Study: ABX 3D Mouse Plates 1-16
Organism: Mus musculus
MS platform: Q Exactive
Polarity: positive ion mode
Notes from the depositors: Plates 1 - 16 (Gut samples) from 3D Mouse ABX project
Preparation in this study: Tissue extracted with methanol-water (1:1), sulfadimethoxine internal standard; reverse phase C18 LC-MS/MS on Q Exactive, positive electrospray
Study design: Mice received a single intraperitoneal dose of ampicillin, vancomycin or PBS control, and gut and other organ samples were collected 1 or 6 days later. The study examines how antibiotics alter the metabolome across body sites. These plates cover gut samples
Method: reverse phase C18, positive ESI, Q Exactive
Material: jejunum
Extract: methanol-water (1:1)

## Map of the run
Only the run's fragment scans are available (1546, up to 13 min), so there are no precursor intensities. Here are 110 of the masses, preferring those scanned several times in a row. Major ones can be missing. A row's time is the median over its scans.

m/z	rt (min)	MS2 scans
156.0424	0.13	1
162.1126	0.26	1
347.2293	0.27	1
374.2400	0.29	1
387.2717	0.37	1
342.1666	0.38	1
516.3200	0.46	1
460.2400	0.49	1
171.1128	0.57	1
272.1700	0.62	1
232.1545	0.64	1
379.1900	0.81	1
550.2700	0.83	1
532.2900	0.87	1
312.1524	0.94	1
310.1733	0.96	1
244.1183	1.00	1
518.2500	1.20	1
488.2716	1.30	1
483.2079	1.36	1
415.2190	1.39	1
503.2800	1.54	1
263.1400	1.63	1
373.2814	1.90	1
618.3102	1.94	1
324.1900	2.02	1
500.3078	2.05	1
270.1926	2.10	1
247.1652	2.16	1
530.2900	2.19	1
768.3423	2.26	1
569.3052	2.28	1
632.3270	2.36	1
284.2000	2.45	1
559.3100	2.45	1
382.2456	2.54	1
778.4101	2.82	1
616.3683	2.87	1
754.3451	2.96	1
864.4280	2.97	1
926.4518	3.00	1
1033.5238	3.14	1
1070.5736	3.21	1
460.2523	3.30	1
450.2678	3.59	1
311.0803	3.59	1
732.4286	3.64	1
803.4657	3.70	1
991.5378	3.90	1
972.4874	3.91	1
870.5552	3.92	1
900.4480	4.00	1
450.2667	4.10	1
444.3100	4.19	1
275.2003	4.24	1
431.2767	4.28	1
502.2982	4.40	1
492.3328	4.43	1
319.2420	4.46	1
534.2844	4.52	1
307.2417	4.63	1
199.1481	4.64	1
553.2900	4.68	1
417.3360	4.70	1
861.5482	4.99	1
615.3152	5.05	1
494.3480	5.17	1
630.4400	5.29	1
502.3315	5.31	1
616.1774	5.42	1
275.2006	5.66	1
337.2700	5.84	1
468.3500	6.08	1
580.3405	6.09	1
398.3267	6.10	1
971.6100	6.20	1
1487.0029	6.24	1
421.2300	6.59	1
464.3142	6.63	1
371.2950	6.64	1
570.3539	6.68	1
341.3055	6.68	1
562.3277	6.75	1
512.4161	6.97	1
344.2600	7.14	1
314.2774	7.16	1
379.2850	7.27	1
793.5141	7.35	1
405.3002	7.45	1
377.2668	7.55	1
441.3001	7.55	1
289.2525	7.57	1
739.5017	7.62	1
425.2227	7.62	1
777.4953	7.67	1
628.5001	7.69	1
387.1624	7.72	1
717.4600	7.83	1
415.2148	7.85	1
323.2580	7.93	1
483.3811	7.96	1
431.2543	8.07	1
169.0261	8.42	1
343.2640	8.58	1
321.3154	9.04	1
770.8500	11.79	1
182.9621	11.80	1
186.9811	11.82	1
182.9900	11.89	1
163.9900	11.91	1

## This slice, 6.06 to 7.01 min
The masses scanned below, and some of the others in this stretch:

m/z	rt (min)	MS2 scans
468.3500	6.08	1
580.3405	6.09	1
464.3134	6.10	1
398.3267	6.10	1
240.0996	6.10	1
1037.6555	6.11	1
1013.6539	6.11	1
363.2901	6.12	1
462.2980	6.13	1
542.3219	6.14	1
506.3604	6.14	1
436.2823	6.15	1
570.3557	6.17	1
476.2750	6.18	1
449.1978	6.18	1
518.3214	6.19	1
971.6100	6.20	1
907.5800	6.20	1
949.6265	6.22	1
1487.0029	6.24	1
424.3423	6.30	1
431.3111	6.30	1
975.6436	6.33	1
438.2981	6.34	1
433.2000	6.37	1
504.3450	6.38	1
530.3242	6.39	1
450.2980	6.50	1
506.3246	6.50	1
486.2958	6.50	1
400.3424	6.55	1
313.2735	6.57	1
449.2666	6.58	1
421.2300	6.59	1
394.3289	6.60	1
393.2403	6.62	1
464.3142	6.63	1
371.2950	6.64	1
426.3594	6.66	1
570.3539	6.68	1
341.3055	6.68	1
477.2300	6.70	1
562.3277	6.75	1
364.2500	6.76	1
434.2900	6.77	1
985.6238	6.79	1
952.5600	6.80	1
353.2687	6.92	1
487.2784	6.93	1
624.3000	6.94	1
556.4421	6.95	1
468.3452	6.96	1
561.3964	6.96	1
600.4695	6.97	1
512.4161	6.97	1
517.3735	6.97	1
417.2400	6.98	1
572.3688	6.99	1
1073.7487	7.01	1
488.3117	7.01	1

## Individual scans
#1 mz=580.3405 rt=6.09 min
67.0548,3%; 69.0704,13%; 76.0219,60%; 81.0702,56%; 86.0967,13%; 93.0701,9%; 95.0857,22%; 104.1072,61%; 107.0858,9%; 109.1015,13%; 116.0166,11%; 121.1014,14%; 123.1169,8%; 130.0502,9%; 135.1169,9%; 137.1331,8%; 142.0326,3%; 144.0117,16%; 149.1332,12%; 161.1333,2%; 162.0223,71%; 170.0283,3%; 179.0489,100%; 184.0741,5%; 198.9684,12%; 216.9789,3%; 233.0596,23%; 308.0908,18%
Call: Tentatively CC(C)=CCCC(C)=CCCC(C)=CCCC(C)=CCSCC(NC(=O)CCC(N)C(=O)O)C(=O)NCC(=O)O or a related isomer (C30H49N3O6S, [M+H]+). Estimated probability 0.53.
Peak assignments: 308.0908 = C10H18N3O6S+; 162.0223 = C5H8NO3S+; 149.1332 = C11H17+; 144.0117 = C5H6NO2S+; 137.1331 = C10H17+; 135.1169 = C10H15+; 130.0502 = C5H8NO3+; 123.1169 = C9H15+; 121.1014 = C9H13+; 116.0166 = C4H6NOS+; 109.1015 = C8H13+; 107.0858 = C8H11+; 104.1072 = C5H14NO+; 95.0857 = C7H11+; 93.0701 = C7H9+; 86.0967 = C5H12N+; 81.0702 = C6H9+; 76.0219 = C2H6NS+; 69.0704 = C5H9+

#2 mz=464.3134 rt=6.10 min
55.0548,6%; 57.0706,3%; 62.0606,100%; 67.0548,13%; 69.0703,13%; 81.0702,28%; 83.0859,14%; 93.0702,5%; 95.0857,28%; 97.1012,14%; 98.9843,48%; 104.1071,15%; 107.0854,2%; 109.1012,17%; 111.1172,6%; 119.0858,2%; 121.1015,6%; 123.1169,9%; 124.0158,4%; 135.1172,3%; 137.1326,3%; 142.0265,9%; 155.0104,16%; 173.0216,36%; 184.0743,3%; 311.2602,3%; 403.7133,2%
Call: A weak lead: LPE O-18:2, C23H46NO6P, [M+H]+. Estimated probability 0.55.
Peak assignments: 173.0216 = C3H10O6P+; 155.0104 = C3H8O5P+; 142.0265 = C2H9NO4P+; 123.1169 = C9H15+; 121.1015 = C9H13+; 111.1172 = C8H15+; 109.1012 = C8H13+; 104.1071 = C5H14NO+; 98.9843 = H4O4P+; 97.1012 = C7H13+; 95.0857 = C7H11+; 93.0702 = C7H9+; 83.0859 = C6H11+; 81.0702 = C6H9+; 69.0703 = C5H9+; 67.0548 = C5H7+; 62.0606 = C2H8NO+; 55.0548 = C4H7+

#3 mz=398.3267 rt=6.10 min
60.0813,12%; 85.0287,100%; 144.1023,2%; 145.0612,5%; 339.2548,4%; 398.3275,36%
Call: Lipid: CAR 16:1 (C23H43NO4, [M+H]+).
Peak assignments: 398.3275 = C23H44NO4+ precursor; 85.0287 = C4H5O2+; 60.0813 = C3H10N+

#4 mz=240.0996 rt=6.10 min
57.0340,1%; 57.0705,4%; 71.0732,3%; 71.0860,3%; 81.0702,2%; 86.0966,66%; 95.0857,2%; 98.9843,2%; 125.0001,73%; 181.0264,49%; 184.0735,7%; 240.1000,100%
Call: Tentatively C[N+](C)(C)CCOP(=O)(O)OCCC=O or a related isomer (C8H19NO5P, [M]+). Estimated probability 0.50.
Peak assignments: 240.1000 = C8H19NO5P+ precursor; 184.0735 = C5H15NO4P+ loss of C3H4O; 181.0264 = C5H10O5P+ loss of C3H9N; 125.0001 = C2H6O4P+; 86.0966 = C5H12N+; 57.0705 = C4H9+

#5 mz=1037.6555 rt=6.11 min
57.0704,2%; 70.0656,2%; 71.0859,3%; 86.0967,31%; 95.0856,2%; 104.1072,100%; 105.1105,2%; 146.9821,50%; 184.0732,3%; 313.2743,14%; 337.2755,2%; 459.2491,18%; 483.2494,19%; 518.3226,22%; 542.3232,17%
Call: A weak lead: LPC 17:1 or its isomer PC O-17:1, C25H50NO7P, [2M+Na]+. This ion alone may not settle the call. Estimated probability 0.63.
Peak assignments: 146.9821 = C2H5NaO4P+; 104.1072 = C5H14NO+; 86.0967 = C5H12N+

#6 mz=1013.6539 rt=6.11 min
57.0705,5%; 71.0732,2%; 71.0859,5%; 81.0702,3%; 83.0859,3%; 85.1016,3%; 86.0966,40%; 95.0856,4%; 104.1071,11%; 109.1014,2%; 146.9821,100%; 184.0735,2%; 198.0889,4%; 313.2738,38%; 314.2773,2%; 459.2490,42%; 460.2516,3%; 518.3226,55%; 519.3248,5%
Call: Composition C48H100N2NaO14P2+; not identified further. Estimated probability 0.96.
Peak assignments: 518.3226 = C24H50NNaO7P+; 146.9821 = C2H5NaO4P+; 104.1071 = C5H14NO+; 95.0856 = C7H11+; 86.0966 = C5H12N+; 71.0859 = C5H11+; 57.0705 = C4H9+

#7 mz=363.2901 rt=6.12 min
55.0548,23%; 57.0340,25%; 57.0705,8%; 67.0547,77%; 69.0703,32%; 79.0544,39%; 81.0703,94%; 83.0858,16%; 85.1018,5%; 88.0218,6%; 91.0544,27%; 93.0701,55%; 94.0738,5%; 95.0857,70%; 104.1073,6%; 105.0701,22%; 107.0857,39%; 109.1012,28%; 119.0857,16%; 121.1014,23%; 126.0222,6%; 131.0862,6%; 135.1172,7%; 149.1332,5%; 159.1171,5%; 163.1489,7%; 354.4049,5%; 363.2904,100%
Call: Composition C23H39O3+; not identified further. Estimated probability 1.00.
Peak assignments: 363.2904 = C23H39O3+ precursor; 163.1489 = C12H19+; 159.1171 = C12H15+; 149.1332 = C11H17+; 135.1172 = C10H15+; 131.0862 = C10H11+; 121.1014 = C9H13+; 119.0857 = C9H11+; 109.1012 = C8H13+; 107.0857 = C8H11+; 105.0701 = C8H9+; 95.0857 = C7H11+; 93.0701 = C7H9+; 91.0544 = C7H7+; 85.1018 = C6H13+; 83.0858 = C6H11+; 81.0703 = C6H9+; 79.0544 = C6H7+; 69.0703 = C5H9+; 67.0547 = C5H7+; 57.0705 = C4H9+; 57.0340 = C3H5O+; 55.0548 = C4H7+

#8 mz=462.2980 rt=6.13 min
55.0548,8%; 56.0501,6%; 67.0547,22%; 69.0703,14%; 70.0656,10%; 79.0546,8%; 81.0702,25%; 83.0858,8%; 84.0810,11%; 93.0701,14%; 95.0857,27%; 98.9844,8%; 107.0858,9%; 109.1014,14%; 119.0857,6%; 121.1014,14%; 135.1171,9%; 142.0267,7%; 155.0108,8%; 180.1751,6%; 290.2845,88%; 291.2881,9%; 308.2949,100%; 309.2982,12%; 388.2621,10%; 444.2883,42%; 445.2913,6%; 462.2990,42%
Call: Likely the lipid LPE O-18:3 (C23H44NO6P, [M+H]+). Estimated probability 0.85.
Peak assignments: 462.2990 = C23H45NO6P+ precursor; 444.2883 = C23H43NO5P+ loss of H2O; 388.2621 = C20H39NO4P+ loss of C3H6O2; 308.2949 = C20H38NO+; 290.2845 = C20H36N+; 180.1751 = C12H22N+; 155.0108 = C3H8O5P+; 142.0267 = C2H9NO4P+; 135.1171 = C10H15+; 121.1014 = C9H13+; 119.0857 = C9H11+; 109.1014 = C8H13+; 107.0858 = C8H11+; 98.9844 = H4O4P+; 95.0857 = C7H11+; 93.0701 = C7H9+; 84.0810 = C5H10N+; 83.0858 = C6H11+; 81.0702 = C6H9+; 79.0546 = C6H7+; 70.0656 = C4H8N+; 69.0703 = C5H9+; 67.0547 = C5H7+; 56.0501 = C3H6N+; 55.0548 = C4H7+

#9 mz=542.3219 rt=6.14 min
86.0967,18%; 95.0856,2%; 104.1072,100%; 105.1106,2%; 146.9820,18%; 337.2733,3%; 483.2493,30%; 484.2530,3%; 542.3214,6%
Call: Composition C26H50NNaO7P+; not identified further. Estimated probability 0.97. Class: Glycerophospholipids.
Peak assignments: 542.3214 = C26H50NNaO7P+ precursor; 483.2493 = C23H41NaO7P+ loss of C3H9N; 146.9820 = C2H5NaO4P+; 104.1072 = C5H14NO+; 86.0967 = C5H12N+

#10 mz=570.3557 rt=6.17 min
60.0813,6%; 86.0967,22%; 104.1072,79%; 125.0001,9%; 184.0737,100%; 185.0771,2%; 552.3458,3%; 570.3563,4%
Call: Lipid: LPC 22:5 (C30H52NO7P, [M+H]+).
Peak assignments: 570.3563 = C30H53NO7P+ precursor; 184.0737 = C5H15NO4P+; 125.0001 = C2H6O4P+; 104.1072 = C5H14NO+; 86.0967 = C5H12N+; 60.0813 = C3H10N+

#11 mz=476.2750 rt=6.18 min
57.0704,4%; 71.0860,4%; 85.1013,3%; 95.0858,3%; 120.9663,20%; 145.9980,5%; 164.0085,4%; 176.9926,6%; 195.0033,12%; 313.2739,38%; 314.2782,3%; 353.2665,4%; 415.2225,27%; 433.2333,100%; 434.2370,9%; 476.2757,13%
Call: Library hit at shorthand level: LPE 16:0 | C21H44NO7P | [M+Na]+.
Peak assignments: 476.2757 = C21H44NNaO7P+ precursor; 433.2333 = C19H39NaO7P+ loss of C2H5N; 415.2225 = C19H37NaO6P+ loss of C2H7NO; 353.2665 = C19H38NaO4+; 313.2739 = C19H37O3+; 195.0033 = C3H9NaO6P+; 176.9926 = C3H7NaO5P+; 164.0085 = C2H8NNaO4P+; 145.9980 = C2H6NNaO3P+; 95.0858 = C7H11+; 85.1013 = C6H13+; 71.0860 = C5H11+; 57.0704 = C4H9+

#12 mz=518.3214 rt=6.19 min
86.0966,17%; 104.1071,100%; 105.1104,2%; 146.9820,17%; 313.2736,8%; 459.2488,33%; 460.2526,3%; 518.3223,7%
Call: [M+Na]+ of LPC 16:0, C24H50NO7P; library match, given at the level the spectrum supports.
Peak assignments: 518.3223 = C24H50NNaO7P+ precursor; 459.2488 = C21H41NaO7P+ loss of C3H9N; 313.2736 = C19H37O3+; 146.9820 = C2H5NaO4P+; 104.1071 = C5H14NO+; 86.0966 = C5H12N+

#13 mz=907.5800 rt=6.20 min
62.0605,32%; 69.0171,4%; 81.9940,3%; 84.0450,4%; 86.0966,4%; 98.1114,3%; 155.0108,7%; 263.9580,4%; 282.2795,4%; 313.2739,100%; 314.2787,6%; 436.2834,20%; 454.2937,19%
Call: Composition C42H89N2O14P2+; not identified further. Estimated probability 0.97. Class: Glycerophospholipids.
Peak assignments: 454.2937 = C21H45NO7P+; 436.2834 = C21H43NO6P+; 313.2739 = C19H37O3+; 282.2795 = C18H36NO+; 155.0108 = C3H8O5P+; 86.0966 = C5H12N+; 62.0605 = C2H8NO+

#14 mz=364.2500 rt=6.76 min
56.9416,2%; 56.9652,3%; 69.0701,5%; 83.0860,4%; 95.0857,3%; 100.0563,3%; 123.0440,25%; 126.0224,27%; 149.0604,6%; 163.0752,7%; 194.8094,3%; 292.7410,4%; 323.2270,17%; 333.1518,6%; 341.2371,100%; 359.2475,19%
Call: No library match. No formula scored well. Fragments with one fitting formula: 123.0440 C7H7O2+, 69.0701 C5H9+.

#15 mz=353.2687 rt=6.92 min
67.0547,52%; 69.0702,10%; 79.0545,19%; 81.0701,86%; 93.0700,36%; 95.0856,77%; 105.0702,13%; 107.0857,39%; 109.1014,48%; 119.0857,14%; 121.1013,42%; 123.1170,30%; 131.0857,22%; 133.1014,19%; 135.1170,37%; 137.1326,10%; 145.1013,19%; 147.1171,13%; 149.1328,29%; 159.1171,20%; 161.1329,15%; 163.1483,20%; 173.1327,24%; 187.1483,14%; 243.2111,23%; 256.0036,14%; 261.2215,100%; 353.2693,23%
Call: A weak lead: MG 18:3, C21H36O4, [M+H]+. Estimated probability 0.57.
Peak assignments: 353.2693 = C21H37O4+ precursor; 261.2215 = C18H29O+ loss of C3H8O3; 243.2111 = C18H27+; 187.1483 = C14H19+; 173.1327 = C13H17+; 163.1483 = C12H19+; 161.1329 = C12H17+; 159.1171 = C12H15+; 149.1328 = C11H17+; 147.1171 = C11H15+; 145.1013 = C11H13+; 137.1326 = C10H17+; 135.1170 = C10H15+; 133.1014 = C10H13+; 131.0857 = C10H11+; 123.1170 = C9H15+; 121.1013 = C9H13+; 119.0857 = C9H11+; 109.1014 = C8H13+; 107.0857 = C8H11+; 105.0702 = C8H9+; 95.0856 = C7H11+; 93.0700 = C7H9+; 81.0701 = C6H9+; 79.0545 = C6H7+; 69.0702 = C5H9+; 67.0547 = C5H7+

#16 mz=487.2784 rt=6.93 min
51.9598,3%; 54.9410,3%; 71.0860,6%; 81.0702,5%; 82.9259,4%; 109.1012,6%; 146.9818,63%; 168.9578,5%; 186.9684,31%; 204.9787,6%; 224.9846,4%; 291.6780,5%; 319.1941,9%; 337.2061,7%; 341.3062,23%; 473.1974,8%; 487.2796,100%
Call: Ion formula probably C23H45NaO7P+. Estimated probability 0.57.
Possible structures for C23H45O7P [M+Na]+ (probability): 0.14 CCCCCCCCCCCCCCCCCC(=O)OCC(O)COP1(=O)OCCO1 (in silico); 0.86 other
Peak assignments: 487.2796 = C23H45NaO7P+ precursor; 341.3062 = C21H41O3+; 146.9818 = C2H5NaO4P+; 109.1012 = C8H13+; 81.0702 = C6H9+; 71.0860 = C5H11+

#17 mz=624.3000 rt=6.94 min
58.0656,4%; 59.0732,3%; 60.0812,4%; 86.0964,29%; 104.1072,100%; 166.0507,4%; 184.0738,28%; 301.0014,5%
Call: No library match. Candidate ion formulas, none certain: C31H46NO12+ 0.11. Fragments with one fitting formula: 104.1072 C5H14NO+, 86.0964 C5H12N+. Commonly read as 104.1072 (choline), though other structures fit.

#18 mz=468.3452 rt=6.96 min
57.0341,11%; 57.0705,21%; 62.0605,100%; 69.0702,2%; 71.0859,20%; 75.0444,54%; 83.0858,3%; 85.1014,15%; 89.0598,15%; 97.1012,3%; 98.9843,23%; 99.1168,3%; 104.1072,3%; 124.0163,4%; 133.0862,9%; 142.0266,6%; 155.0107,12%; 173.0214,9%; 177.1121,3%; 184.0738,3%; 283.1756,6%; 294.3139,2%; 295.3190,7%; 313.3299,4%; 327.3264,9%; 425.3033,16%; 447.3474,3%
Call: Likely the lipid LPE O-18:0 (C23H50NO6P, [M+H]+). Estimated probability 0.71.
Peak assignments: 425.3033 = C21H46O6P+ loss of C2H5N; 327.3264 = C21H43O2+; 173.0214 = C3H10O6P+; 155.0107 = C3H8O5P+; 142.0266 = C2H9NO4P+; 98.9843 = H4O4P+; 85.1014 = C6H13+; 75.0444 = C3H7O2+; 71.0859 = C5H11+; 62.0605 = C2H8NO+; 57.0705 = C4H9+; 57.0341 = C3H5O+

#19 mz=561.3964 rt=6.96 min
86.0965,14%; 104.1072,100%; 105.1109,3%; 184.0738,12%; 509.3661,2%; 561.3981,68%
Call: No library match. No formula scored well. Fragments with one fitting formula: 104.1072 C5H14NO+, 86.0965 C5H12N+. Commonly read as 104.1072 (choline), though other structures fit.

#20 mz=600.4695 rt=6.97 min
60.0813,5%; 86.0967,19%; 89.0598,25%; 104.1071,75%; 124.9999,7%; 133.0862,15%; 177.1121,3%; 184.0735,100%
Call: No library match. No formula scored well. Fragments with one fitting formula: 133.0862 C6H13O3+, 104.1071 C5H14NO+, 89.0598 C4H9O2+, 86.0967 C5H12N+, 60.0813 C3H10N+. Commonly read as 133.0862 (polyethylene glycol unit), 104.1071 (choline), 89.0598 (polyethylene glycol unit), though other structures fit.

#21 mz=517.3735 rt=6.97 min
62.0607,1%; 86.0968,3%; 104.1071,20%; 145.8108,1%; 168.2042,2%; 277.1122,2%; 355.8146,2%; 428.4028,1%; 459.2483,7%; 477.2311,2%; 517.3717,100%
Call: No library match. No formula scored well. Fragments with one fitting formula: 104.1071 C5H14NO+, 86.0968 C5H12N+, 62.0607 C2H8NO+. Commonly read as 104.1071 (choline), though other structures fit.

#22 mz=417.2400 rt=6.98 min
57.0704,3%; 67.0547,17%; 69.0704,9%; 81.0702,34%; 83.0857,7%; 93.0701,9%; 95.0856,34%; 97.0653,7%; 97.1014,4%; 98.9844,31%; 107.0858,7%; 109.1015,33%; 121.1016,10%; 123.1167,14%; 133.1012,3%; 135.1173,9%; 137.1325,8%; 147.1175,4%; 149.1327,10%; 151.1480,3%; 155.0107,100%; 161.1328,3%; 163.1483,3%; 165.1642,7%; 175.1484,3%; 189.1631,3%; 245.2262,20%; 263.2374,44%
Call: Ion formula probably C21H38O6P+. Estimated probability 0.64.
Possible structures for C21H37O6P [M+H]+ (probability): 0.43 CPA(18:2(9Z,12Z)/0:0), CCCCCC=CCC=CCCCCCCCC(=O)OCC1COP(=O)(O)O1; 0.57 other
Peak assignments: 263.2374 = C18H31O+; 245.2262 = C18H29+; 165.1642 = C12H21+; 155.0107 = C3H8O5P+; 149.1327 = C11H17+; 137.1325 = C10H17+; 135.1173 = C10H15+; 123.1167 = C9H15+; 121.1016 = C9H13+; 109.1015 = C8H13+; 107.0858 = C8H11+; 98.9844 = H4O4P+; 97.0653 = C6H9O+; 95.0856 = C7H11+; 93.0701 = C7H9+; 83.0857 = C6H11+; 81.0702 = C6H9+; 69.0704 = C5H9+; 67.0547 = C5H7+

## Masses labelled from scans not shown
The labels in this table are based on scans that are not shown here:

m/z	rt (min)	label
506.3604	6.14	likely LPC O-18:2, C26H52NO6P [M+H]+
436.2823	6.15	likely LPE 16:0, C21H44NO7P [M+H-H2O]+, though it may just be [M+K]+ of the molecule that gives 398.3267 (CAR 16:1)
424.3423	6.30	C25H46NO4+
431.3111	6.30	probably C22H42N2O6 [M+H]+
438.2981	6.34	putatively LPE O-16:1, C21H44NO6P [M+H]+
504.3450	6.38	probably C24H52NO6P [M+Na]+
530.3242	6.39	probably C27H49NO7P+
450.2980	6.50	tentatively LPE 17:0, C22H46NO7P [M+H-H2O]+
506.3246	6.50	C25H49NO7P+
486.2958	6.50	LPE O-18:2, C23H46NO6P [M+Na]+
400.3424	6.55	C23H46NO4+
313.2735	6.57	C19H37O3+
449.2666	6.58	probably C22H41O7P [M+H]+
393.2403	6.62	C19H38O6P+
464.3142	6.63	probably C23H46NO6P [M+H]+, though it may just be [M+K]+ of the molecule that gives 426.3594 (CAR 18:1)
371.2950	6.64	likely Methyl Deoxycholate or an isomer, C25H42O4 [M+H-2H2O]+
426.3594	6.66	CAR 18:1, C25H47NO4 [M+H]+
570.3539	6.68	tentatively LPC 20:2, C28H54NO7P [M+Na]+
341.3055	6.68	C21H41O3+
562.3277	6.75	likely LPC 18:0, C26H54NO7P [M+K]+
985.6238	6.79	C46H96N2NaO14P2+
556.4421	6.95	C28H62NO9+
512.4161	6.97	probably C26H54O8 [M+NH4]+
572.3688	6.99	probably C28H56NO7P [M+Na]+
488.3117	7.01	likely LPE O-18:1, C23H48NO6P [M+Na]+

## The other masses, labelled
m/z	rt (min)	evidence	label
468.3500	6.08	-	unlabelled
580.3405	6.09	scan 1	tentatively CC(C)=CCCC(C)=CCCC(C)=CCCC(C)=CCSCC(NC(=O)CCC(N)C(=O)O)C(=O)NCC(=O)O or an isomer, C30H49N3O6S [M+H]+
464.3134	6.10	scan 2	tentatively LPE O-18:2, C23H46NO6P [M+H]+
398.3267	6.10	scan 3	CAR 16:1, C23H43NO4 [M+H]+
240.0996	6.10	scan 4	tentatively C[N+](C)(C)CCOP(=O)(O)OCCC=O or an isomer, C8H19NO5P [M]+
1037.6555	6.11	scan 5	tentatively LPC 17:1 or its isomer PC O-17:1, C25H50NO7P [2M+Na]+
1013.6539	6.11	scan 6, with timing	probably [2M+Na]+ of the molecule that gives 518.3214 (putatively LPC 16:0)
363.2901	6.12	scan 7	C23H39O3+
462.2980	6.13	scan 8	likely LPE O-18:3, C23H44NO6P [M+H]+
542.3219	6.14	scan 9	C26H50NNaO7P+
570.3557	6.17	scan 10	LPC 22:5, C30H52NO7P [M+H]+
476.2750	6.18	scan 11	putatively LPE 16:0, C21H44NO7P [M+Na]+
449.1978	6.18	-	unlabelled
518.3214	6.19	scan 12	putatively LPC 16:0, C24H50NO7P [M+Na]+
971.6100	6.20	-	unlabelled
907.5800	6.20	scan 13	C42H89N2O14P2+
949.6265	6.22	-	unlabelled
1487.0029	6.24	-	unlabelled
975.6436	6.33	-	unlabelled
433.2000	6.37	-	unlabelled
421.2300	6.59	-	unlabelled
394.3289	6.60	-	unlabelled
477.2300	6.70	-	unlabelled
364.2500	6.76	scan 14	unlabelled
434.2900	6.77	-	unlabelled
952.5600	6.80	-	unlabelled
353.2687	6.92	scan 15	tentatively MG 18:3, C21H36O4 [M+H]+
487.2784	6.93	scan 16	tentatively C23H45NaO7P+
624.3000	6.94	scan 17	unlabelled
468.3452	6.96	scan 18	likely LPE O-18:0, C23H50NO6P [M+H]+
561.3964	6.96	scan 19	unlabelled
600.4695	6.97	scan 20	unlabelled
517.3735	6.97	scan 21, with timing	probably [M+Na]+ of the molecule that gives 512.4161 (C26H54O8)
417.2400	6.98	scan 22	tentatively C21H38O6P+
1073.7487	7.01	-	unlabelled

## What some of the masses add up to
- At 6.19 min, 2 masses probably come from one molecule, putatively LPC 16:0 (C24H50NO7P): 518.3214 [M+Na]+ and 1013.6539 [2M+Na]+.
- At 6.97 min, 2 masses probably come from one molecule, C26H54O8: 512.4161 [M+NH4]+ and 517.3735 [M+Na]+.